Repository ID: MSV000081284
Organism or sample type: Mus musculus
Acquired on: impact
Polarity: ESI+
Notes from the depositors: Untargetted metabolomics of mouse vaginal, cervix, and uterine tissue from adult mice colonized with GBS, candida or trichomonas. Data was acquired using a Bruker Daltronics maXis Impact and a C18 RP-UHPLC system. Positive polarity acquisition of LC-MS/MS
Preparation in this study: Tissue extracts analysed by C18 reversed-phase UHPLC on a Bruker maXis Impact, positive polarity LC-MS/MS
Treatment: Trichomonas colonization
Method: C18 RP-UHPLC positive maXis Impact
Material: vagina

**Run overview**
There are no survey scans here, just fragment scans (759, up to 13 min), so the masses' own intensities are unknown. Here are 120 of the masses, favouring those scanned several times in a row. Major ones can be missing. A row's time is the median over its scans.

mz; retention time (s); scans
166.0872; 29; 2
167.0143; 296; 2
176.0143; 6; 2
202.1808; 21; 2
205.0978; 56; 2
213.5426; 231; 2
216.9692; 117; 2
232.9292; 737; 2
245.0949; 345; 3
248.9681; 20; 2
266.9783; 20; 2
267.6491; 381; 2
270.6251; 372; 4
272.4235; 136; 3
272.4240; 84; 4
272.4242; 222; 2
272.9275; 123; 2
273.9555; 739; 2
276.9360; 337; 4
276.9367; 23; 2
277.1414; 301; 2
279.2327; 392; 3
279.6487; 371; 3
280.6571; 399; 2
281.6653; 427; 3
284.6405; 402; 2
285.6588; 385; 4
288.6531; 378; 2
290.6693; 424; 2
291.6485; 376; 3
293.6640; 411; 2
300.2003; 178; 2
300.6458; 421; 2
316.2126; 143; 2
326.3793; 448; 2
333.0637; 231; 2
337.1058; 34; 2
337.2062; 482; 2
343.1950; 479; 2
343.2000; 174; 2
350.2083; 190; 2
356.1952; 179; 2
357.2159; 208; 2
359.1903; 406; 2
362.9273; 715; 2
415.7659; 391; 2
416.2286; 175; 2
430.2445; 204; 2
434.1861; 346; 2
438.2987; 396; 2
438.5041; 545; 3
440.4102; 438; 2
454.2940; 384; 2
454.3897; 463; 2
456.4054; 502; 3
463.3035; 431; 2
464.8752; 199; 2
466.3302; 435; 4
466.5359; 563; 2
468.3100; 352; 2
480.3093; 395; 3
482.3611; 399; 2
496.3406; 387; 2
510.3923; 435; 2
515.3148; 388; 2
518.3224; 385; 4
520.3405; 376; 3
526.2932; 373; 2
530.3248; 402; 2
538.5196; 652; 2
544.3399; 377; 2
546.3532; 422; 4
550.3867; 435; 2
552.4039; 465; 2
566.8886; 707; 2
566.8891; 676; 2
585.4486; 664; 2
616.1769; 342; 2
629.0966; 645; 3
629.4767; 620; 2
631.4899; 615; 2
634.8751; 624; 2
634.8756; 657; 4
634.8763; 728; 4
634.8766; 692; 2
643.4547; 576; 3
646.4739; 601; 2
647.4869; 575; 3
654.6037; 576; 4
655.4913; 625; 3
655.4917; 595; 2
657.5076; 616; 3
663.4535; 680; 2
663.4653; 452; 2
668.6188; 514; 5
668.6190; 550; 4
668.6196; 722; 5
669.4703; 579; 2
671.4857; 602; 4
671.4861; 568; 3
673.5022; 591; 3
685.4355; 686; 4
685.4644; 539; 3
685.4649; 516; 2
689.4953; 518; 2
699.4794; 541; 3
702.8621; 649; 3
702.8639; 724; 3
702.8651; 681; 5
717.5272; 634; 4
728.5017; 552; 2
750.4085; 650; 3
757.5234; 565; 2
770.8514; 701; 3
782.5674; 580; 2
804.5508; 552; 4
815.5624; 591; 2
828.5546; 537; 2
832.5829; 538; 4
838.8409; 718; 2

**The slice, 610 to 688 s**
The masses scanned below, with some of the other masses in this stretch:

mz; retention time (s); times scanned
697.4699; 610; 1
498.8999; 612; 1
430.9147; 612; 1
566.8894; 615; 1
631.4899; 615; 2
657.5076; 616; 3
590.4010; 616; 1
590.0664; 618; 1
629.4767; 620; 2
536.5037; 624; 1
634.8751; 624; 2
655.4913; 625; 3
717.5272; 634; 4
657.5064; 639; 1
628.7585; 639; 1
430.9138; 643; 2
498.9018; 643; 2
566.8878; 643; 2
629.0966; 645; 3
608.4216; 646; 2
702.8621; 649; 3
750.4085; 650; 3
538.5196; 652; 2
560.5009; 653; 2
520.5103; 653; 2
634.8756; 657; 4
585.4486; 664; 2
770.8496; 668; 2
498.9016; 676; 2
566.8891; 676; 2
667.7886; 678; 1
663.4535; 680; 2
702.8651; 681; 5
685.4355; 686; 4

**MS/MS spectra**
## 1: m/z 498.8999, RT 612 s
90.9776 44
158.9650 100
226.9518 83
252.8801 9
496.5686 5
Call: Reads as salt cluster ion. Confidence 0.80.

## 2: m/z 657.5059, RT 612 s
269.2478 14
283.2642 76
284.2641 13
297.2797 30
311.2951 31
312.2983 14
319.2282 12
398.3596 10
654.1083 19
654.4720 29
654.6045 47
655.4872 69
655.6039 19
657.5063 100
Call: Ion formula C39H70NaO6+; adduct and structure open. A better scan would help confirm this.

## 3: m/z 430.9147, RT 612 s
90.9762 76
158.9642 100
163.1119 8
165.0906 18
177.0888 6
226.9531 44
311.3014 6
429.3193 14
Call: Reads as salt cluster ion. Confidence 0.84.

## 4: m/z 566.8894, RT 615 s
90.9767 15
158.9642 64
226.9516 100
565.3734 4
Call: Reads as salt cluster ion. Confidence 0.80.

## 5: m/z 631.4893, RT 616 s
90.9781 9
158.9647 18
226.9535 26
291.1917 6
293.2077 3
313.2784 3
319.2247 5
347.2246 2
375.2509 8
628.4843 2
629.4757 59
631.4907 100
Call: Ion formula C37H68NaO6+; adduct and structure open.

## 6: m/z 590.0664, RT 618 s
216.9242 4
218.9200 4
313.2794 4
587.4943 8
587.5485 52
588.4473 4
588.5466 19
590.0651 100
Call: Reads as inorganic or metal-containing ion. A better scan would help confirm this. Confidence 0.78.

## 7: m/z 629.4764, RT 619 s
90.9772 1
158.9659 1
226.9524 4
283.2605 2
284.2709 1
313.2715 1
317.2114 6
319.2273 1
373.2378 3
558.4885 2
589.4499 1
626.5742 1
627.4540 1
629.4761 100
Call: Tentative composition C37H66NaO6+. A better scan would help confirm this.

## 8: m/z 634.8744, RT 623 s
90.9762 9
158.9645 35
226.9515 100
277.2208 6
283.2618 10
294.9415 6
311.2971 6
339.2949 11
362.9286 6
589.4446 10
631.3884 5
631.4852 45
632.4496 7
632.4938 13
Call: Reads as salt cluster ion. A better scan would help confirm this. Confidence 0.78.

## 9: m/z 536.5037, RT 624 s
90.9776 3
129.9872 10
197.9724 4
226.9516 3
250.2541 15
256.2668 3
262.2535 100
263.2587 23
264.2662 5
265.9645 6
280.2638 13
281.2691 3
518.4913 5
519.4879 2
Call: Tentatively the lipid Cer 34:2;O2 (C34H65NO3, [M+H]+). This ion alone may not settle the call. Confidence 0.52.
Peak formulas, by exact mass: 280.2638: C18H34NO+; 262.2535: C18H32N+; 250.2541: C17H32N+

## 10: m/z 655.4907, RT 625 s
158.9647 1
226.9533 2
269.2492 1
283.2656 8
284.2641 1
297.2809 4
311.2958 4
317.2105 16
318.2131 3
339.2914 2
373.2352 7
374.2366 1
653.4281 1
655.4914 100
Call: Tentative composition C39H68NaO6+.
Peak formulas, by exact mass: 655.4914: C39H68NaO6+ (precursor); 373.2352: C21H34NaO4+; 339.2914: C21H39O3+; 317.2105: C18H30NaO3+; 311.2958: C20H39O2+; 297.2809: C19H37O2+; 283.2656: C18H35O2+; 269.2492: C17H33O2+

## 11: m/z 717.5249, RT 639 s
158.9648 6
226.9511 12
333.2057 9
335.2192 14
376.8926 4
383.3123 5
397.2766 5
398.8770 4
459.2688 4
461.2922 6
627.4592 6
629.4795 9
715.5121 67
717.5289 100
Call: Tentative composition C41H74NaO8+. A better scan would help confirm this.

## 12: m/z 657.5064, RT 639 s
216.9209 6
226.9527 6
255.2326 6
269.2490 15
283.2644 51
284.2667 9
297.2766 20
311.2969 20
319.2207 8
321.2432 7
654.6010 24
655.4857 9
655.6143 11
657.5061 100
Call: Ion formula C39H70NaO6+; adduct and structure open. A better scan would help confirm this.

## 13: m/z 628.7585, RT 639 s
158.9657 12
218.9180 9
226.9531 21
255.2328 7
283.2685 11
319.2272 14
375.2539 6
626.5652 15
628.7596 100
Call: Reads as inorganic or metal-containing ion. A better scan would help confirm this. Confidence 0.78.

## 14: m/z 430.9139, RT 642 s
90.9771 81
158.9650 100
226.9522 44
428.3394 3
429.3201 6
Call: Reads as salt cluster ion. Confidence 0.84.

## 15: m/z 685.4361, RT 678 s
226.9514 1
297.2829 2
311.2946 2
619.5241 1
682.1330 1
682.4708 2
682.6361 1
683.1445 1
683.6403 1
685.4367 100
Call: Ion formula C42H63NaO4P+; adduct and structure open. This ion alone may not settle the call.

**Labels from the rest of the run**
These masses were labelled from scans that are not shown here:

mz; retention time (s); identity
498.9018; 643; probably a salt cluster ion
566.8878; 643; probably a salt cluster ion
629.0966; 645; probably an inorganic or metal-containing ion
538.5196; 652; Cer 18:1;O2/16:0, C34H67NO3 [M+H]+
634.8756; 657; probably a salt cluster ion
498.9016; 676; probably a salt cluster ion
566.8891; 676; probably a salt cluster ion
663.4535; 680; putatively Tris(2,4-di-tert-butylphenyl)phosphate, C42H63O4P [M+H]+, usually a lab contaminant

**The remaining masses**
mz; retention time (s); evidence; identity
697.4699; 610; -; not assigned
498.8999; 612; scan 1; probably a salt cluster ion
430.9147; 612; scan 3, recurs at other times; probably a salt cluster ion (perhaps background, or a peak's tail)
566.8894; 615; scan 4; probably a salt cluster ion
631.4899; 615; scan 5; probably C37H68NaO6+
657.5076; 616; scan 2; probably C39H70NaO6+
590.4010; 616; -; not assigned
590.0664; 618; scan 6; probably an inorganic or metal-containing ion
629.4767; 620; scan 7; tentatively C37H66NaO6+
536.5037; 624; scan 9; tentatively Cer 34:2;O2, C34H65NO3 [M+H]+
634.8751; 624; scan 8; probably a salt cluster ion
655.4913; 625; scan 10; tentatively C39H68NaO6+
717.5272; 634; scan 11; tentatively C41H74NaO8+
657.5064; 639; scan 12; probably C39H70NaO6+
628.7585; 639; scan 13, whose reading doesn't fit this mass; not assigned
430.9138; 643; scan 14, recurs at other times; probably a salt cluster ion (perhaps background, or a peak's tail)
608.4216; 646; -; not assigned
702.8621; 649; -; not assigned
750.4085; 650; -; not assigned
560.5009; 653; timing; probably [M+Na]+ of the molecule that gives 538.5196 (Cer 18:1;O2/16:0)
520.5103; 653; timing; probably [M+H-H2O]+ of the molecule that gives 538.5196 (Cer 18:1;O2/16:0)
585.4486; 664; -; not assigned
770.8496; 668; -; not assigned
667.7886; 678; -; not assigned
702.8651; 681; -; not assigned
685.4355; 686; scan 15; probably C42H63NaO4P+

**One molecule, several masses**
- At 652 s, 3 masses probably come from one molecule, Cer 18:1;O2/16:0 (C34H67NO3): 538.5196 [M+H]+, 560.5009 [M+Na]+ and 520.5103 [M+H-H2O]+.